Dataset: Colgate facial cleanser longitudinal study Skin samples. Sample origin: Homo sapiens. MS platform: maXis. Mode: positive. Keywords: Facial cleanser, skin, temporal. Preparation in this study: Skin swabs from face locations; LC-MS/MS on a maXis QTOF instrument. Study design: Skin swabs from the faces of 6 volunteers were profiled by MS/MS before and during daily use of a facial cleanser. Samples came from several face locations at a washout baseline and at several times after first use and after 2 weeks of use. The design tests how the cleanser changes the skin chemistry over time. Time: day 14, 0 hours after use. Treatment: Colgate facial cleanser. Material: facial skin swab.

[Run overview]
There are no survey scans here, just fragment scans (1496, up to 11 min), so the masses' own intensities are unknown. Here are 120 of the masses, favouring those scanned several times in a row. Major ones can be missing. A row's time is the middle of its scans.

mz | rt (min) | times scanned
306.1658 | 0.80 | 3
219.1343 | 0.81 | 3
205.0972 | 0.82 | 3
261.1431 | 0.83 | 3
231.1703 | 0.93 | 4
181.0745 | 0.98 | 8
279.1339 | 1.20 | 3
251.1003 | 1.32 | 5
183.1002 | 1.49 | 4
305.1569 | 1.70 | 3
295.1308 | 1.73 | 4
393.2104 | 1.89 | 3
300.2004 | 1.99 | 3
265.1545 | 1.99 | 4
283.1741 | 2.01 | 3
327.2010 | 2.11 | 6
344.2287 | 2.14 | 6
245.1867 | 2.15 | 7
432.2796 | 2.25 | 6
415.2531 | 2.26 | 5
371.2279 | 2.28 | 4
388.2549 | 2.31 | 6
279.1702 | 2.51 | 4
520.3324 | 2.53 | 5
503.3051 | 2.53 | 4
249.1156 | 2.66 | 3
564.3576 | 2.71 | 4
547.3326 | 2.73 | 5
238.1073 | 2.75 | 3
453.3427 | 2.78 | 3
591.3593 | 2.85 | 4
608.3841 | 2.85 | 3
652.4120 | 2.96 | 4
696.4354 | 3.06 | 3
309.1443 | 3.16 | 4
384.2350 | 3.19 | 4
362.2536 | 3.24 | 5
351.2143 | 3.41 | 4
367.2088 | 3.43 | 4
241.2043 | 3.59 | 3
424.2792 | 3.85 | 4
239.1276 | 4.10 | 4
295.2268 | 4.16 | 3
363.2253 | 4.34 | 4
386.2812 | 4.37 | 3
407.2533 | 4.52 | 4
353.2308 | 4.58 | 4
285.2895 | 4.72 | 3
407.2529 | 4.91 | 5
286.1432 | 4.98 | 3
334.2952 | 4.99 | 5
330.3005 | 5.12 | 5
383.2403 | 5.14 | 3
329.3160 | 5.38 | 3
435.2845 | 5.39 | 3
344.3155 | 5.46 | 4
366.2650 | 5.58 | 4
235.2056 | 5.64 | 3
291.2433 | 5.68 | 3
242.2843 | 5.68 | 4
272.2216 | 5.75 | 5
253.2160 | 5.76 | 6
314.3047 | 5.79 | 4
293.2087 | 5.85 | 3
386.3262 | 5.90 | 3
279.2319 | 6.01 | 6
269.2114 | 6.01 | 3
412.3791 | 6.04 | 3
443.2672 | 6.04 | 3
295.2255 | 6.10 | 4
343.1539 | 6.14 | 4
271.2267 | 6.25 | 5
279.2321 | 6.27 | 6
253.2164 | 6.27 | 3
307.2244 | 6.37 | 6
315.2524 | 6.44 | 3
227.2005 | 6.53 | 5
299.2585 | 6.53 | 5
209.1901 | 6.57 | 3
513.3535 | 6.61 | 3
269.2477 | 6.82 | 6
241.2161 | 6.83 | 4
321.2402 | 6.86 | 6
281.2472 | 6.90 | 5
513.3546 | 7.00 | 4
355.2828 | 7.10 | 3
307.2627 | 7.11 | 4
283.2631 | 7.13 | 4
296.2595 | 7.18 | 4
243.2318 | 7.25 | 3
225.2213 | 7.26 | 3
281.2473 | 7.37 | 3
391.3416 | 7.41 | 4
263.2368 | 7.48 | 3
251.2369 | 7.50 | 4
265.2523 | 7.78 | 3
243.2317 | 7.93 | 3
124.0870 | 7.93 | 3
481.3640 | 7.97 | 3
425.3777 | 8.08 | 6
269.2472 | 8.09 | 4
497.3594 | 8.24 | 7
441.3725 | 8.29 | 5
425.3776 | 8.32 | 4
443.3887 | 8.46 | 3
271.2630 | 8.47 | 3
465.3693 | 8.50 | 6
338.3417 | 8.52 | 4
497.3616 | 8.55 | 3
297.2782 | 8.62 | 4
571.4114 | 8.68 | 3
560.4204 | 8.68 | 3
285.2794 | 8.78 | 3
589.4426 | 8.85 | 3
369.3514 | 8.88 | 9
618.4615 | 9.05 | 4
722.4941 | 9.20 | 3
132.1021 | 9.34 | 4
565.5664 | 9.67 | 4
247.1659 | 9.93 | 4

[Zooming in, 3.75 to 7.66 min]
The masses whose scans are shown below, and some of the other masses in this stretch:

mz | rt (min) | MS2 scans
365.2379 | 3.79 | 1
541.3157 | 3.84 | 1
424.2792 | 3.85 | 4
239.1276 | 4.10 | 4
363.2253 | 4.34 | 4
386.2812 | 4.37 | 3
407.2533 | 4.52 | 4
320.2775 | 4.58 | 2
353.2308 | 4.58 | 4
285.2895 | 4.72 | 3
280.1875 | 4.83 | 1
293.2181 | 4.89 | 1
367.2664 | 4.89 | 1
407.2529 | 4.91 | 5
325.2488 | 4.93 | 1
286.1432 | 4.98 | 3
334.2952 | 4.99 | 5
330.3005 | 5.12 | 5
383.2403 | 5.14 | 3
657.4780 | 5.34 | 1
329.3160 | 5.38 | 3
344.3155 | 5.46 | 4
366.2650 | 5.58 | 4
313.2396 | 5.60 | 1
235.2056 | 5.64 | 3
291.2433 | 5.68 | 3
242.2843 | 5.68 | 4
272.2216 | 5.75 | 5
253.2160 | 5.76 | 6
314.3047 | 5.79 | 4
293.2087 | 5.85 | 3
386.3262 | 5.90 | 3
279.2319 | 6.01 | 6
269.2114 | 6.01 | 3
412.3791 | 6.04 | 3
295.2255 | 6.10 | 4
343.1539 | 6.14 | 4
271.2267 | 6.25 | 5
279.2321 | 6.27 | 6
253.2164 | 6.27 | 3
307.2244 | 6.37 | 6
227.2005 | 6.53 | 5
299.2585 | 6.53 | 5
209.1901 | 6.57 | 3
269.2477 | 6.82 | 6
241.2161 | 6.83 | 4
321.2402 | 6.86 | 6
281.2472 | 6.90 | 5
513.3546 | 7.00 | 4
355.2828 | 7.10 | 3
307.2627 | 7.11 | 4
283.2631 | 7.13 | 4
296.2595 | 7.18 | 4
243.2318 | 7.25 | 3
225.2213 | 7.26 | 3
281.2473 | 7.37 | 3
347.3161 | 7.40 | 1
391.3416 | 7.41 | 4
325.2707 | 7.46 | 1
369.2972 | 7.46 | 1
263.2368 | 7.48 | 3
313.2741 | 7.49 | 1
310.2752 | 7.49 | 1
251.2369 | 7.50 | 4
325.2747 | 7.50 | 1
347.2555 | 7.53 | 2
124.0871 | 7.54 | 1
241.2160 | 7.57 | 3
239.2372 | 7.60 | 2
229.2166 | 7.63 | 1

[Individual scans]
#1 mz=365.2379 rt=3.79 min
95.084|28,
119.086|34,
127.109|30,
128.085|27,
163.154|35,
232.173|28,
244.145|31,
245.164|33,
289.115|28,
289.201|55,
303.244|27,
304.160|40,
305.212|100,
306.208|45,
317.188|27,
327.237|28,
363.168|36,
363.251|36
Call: Fragments with one fitting formula: 163.154 C6H19N4O+, 119.086 C9H11+. Formula: undetermined. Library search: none.

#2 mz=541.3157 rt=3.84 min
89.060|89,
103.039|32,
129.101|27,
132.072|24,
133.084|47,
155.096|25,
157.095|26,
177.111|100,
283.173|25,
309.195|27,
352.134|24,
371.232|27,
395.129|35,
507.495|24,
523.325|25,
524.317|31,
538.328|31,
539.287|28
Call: Fragments with one fitting formula: 103.039 C4H7O3+, 89.060 C4H9O2+. Formula: undetermined. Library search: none.

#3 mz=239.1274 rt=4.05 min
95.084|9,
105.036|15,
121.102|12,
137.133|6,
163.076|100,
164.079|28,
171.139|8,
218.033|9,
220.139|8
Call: C13H19O4+; most likely C13H18O4 as [M+H]+. No structure assigned. Confidence 0.96. Likely class: Benzene and substituted derivatives.
Annotated peaks:
95.084 = C7H11+
121.102 = C9H13+
137.133 = C10H17+
163.076 = C10H11O2+ loss of C3H8O2

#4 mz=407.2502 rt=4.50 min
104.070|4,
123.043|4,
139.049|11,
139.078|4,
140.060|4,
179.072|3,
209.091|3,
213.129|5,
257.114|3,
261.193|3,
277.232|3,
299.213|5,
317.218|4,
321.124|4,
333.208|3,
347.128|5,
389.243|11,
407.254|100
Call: Precursor loses C6H10O4 to 261.193. Fragments with one fitting formula: 104.070 C4H10NO2+. Formula: undetermined. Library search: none.

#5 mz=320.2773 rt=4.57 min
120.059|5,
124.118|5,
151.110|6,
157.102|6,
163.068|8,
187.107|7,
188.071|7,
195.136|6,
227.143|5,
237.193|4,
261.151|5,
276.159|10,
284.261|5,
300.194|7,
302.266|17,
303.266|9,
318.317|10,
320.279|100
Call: Best ion formula, uncertain: C17H38NO4+. A better scan would help confirm this.

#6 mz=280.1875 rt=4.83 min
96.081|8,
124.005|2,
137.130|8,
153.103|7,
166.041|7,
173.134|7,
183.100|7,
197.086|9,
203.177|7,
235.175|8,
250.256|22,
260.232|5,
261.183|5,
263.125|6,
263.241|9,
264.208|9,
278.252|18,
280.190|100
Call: Best ion formula, uncertain: C14H27NNaO3+. Another ion of the same compound would help confirm this.

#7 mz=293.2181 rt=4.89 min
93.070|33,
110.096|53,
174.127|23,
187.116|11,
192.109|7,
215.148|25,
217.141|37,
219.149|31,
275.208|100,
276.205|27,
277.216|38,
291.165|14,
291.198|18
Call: Precursor loses H2O to 275.208. Fragments with one fitting formula: 93.070 C7H9+. Formula: undetermined. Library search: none.

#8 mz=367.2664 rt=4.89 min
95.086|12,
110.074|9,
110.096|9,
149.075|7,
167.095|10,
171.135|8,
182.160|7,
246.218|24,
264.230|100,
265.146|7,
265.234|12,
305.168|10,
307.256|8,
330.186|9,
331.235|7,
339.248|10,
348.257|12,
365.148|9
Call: Fragments with one fitting formula: 110.096 C7H12N+, 95.086 C7H11+. Formula: undetermined. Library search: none.

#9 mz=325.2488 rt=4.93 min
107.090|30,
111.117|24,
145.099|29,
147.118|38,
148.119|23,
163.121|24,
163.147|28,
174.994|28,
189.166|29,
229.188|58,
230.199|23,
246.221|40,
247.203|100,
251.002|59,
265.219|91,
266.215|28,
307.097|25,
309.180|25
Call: Best ion formula, uncertain: C18H33N2O3+. A better scan would help confirm this. Some main peaks are unassigned, so the spectrum may be mixed.

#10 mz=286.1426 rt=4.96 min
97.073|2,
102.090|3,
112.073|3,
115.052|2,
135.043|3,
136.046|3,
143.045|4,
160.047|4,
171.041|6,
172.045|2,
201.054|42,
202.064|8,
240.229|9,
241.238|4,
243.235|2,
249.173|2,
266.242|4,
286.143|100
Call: Piperine, O=C(C=CC=Cc1ccc2c(c1)OCO2)N1CCCCC1 or a close isomer (C17H19NO3, [M+H]+). Confidence 0.93. Likely class: Benzodioxoles.
Possible structures for C17H19NO3 [M+H]+ (probability):
43% Piperine, O=C(C=CC=Cc1ccc2c(c1)OCO2)N1CCCCC1
6% CC1CCCN1C(=O)C=CC=Cc1ccc2c(c1)OCO2
5% O=C(C=CC=Cc1cccc2c1OCO2)N1CCCCC1
46% other
Annotated peaks:
102.090 = C5H12NO+
135.043 = C8H7O2+
201.054 = C12H9O3+ loss of C5H11N
202.064 = C15H8N+
286.143 = C17H20NO3+ precursor

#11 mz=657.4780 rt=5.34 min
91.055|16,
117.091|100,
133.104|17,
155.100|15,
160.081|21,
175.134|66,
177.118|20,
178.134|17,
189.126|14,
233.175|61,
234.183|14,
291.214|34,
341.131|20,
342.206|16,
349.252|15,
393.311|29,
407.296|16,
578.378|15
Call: Likely PPG (11), CC(O)COC(C)COC(C)COC(C)COC(C)COC(C)COC(C)COC(C)COC(C)COC(C)COC(C)CO (C33H68O12, [M+H]+). Confidence 0.83. Likely class: Organooxygen compounds.
Possible structures for C33H68O12 [M+H]+ (probability):
83% PPG (11), CC(O)COC(C)COC(C)COC(C)COC(C)COC(C)COC(C)COC(C)COC(C)COC(C)COC(C)CO
17% other
Annotated peaks:
91.055 = C7H7+
117.091 = C6H13O2+
175.134 = C9H19O3+
189.126 = C13H17O+
233.175 = C12H25O4+
349.252 = C25H33O+

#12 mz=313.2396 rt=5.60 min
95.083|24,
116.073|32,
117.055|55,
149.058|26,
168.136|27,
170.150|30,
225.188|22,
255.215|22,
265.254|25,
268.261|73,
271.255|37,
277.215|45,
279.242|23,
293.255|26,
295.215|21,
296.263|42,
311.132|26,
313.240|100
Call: Ion formula C18H33O4+; adduct and structure open. A better scan would help confirm this.

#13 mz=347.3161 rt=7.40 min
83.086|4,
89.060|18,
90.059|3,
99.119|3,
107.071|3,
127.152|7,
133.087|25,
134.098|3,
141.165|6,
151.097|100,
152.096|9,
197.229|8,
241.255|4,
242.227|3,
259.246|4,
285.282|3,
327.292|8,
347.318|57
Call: C20H43O4+; most likely C20H42O4 as [M+H]+. No structure assigned. A better scan would help confirm this. Confidence 0.86.
Possible structures for C20H42O4 [M+H]+ (probability):
31% 2-[2-(2-tetradecoxyethoxy)ethoxy]ethanol, CCCCCCCCCCCCCCOCCOCCOCCO
5% 2-[2-(2-tetradecan-5-yloxyethoxy)ethoxy]ethanol, CCCCCCCCCC(CCCC)OCCOCCOCCO
4% 2-[2-(2-tetradecan-7-yloxyethoxy)ethoxy]ethanol, CCCCCCCC(CCCCCC)OCCOCCOCCO
4% 1-[2-[2-(2-hexoxyethoxy)ethoxy]ethoxy]octane, CCCCCCCCOCCOCCOCCOCCCCCC
3% 1-[2-[2-(2-heptoxyethoxy)ethoxy]ethoxy]heptane, CCCCCCCOCCOCCOCCOCCCCCCC
53% other
Annotated peaks:
151.097 = C6H15O4+
347.318 = C20H43O4+ precursor

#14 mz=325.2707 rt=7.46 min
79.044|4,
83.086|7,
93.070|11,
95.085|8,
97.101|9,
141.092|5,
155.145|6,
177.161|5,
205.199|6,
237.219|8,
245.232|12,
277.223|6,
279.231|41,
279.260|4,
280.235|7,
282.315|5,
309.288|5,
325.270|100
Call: Fragments with one fitting formula: 97.101 C7H13+, 95.085 C7H11+, 93.070 C7H9+, 83.086 C6H11+. Tentative formulas, best first: C20H37O3+ 0.20. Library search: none.

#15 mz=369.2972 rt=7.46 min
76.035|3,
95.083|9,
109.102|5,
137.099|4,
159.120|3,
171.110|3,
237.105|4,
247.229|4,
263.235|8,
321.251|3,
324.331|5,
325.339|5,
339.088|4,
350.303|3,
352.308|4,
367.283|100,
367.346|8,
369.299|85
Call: Elutes with scan 13, and together they fit one molecule, C20H42O4, as [M+H]+ there and [M+Na]+ here. From this scan alone: Best ion formula, uncertain: C22H41O4+. A better scan would help confirm this.

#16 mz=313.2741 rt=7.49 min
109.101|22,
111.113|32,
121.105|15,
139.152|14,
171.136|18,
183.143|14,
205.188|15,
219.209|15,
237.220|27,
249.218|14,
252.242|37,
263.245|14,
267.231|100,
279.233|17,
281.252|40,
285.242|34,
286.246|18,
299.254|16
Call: Best ion formula, uncertain: C19H37O3+.

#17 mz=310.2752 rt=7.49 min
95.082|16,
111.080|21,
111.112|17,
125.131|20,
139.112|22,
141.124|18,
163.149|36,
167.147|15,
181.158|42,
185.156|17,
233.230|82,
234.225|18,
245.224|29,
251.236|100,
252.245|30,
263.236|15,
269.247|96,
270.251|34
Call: Best ion formula, uncertain: C19H36NO2+. Confidence 0.58.
Annotated peaks:
111.080 = C7H11O+
125.131 = C9H17+
139.112 = C9H15O+
163.149 = C12H19+
181.158 = C12H21O+
245.224 = C18H29+
251.236 = C17H31O+ loss of C2H5NO
263.236 = C18H31O+ loss of CH5NO
269.247 = C17H33O2+ loss of C2H3N

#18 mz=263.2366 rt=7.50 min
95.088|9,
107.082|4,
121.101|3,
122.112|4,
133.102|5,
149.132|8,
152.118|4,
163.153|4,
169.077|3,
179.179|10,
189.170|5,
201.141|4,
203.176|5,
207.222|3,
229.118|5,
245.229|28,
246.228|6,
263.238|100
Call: Ion formula C18H31O+; adduct and structure open.

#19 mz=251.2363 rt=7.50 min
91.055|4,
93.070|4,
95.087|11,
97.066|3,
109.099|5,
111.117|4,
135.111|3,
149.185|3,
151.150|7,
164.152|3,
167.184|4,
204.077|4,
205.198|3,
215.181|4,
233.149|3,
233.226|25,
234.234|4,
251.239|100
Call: Precursor loses H2O to 233.226. Fragments with one fitting formula: 111.117 C8H15+, 97.066 C6H9O+, 93.070 C7H9+. Formula: undetermined. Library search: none.

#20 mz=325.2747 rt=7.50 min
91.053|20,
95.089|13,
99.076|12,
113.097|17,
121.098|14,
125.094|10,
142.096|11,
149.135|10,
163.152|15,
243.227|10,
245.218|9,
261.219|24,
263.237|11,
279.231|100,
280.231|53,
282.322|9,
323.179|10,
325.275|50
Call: C20H37O3+; most likely C20H36O3 as [M+H]+. No structure assigned.

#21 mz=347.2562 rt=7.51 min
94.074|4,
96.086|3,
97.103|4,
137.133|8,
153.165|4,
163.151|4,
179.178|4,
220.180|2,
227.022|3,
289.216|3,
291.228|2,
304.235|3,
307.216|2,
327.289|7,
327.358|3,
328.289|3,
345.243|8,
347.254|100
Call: Elutes with scan 20, and together they fit one molecule, C20H36O3, as [M+H]+ there and [M+Na]+ here. That would make the ion C20H36NaO3+.

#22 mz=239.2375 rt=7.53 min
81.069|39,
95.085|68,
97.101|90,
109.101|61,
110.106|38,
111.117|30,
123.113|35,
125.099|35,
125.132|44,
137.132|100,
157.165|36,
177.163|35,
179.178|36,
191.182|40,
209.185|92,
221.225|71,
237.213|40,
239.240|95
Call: Fragments with one fitting formula: 125.132 C9H17+, 111.117 C8H15+, 109.101 C8H13+, 97.101 C7H13+, 95.085 C7H11+. Formula: undetermined. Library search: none.

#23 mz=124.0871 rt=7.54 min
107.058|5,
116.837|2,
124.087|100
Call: Ion formula C6H10N3+; adduct and structure open. A better scan would help confirm this.

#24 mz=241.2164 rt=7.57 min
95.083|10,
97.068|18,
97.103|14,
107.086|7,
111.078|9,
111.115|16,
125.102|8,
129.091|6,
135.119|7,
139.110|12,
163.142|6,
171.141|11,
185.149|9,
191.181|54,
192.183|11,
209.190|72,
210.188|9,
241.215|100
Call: Best ion formula, uncertain: C15H29O2+. A better scan would help confirm this.

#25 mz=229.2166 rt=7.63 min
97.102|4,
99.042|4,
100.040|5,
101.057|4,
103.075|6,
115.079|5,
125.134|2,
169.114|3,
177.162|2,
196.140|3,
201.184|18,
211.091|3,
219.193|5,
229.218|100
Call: Precursor loses C2H4 to 201.184. Fragments with one fitting formula: 97.102 C7H13+. Formula: undetermined. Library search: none.

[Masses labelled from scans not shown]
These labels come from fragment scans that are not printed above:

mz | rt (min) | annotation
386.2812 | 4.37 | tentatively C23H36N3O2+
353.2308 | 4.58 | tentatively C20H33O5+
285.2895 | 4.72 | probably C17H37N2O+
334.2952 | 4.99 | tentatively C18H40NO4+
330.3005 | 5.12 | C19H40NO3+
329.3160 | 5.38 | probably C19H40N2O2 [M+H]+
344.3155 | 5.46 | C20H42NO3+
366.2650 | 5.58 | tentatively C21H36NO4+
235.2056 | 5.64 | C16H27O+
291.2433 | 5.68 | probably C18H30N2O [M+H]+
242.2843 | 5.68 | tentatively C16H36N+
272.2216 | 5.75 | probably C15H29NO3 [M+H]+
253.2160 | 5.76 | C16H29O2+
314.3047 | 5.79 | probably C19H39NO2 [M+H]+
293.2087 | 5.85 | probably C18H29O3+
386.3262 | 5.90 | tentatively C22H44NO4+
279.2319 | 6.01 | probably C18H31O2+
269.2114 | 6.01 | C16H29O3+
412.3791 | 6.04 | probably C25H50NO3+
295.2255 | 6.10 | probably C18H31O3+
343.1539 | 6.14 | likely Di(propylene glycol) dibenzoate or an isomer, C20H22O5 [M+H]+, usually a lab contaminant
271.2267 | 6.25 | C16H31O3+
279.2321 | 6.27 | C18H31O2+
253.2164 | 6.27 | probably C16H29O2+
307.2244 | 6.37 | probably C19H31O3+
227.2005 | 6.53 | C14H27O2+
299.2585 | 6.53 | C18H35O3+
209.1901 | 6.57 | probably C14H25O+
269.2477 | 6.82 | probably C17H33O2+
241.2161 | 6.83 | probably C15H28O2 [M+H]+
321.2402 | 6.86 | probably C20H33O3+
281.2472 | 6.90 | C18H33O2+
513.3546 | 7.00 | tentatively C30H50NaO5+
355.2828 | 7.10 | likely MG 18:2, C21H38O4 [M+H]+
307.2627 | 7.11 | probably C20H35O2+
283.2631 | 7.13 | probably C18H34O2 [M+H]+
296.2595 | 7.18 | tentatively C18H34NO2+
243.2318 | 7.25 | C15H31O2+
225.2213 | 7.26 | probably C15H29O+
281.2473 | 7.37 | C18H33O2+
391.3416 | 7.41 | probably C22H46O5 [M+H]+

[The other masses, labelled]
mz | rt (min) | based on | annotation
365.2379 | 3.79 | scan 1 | unassigned
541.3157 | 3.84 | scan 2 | unassigned
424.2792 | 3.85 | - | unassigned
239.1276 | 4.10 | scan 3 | probably C13H18O4 [M+H]+
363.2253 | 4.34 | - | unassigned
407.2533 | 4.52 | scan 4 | unassigned
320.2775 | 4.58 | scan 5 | tentatively C17H38NO4+
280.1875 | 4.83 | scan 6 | tentatively C14H27NNaO3+
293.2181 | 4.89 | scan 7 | unassigned
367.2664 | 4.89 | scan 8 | unassigned
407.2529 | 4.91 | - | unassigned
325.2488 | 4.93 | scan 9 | tentatively C18H33N2O3+ (the spectrum may be mixed)
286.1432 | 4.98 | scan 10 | Piperine or an isomer, C17H19NO3 [M+H]+
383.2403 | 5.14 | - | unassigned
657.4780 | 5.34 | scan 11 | likely PPG (11), C33H68O12 [M+H]+, usually a lab contaminant
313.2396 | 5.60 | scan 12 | probably C18H33O4+
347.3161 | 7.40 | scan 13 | probably C20H42O4 [M+H]+
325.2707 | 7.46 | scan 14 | unassigned
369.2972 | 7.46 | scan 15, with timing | tentatively C22H41O4+, though it may just be [M+Na]+ of the molecule that gives 347.3161 (C20H42O4)
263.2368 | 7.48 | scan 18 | probably C18H31O+
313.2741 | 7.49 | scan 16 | tentatively C19H37O3+
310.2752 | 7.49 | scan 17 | tentatively C19H36NO2+
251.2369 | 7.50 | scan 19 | unassigned
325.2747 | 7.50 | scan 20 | probably C20H36O3 [M+H]+
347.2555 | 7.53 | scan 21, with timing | probably [M+Na]+ of the molecule that gives 325.2747 (C20H36O3)
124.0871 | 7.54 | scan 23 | probably C6H10N3+
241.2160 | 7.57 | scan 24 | tentatively C15H29O2+
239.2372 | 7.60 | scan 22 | unassigned
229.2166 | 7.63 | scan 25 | unassigned

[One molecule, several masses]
- At 7.50 min, 2 masses probably come from one molecule, C20H36O3: 325.2747 [M+H]+ and 347.2555 [M+Na]+.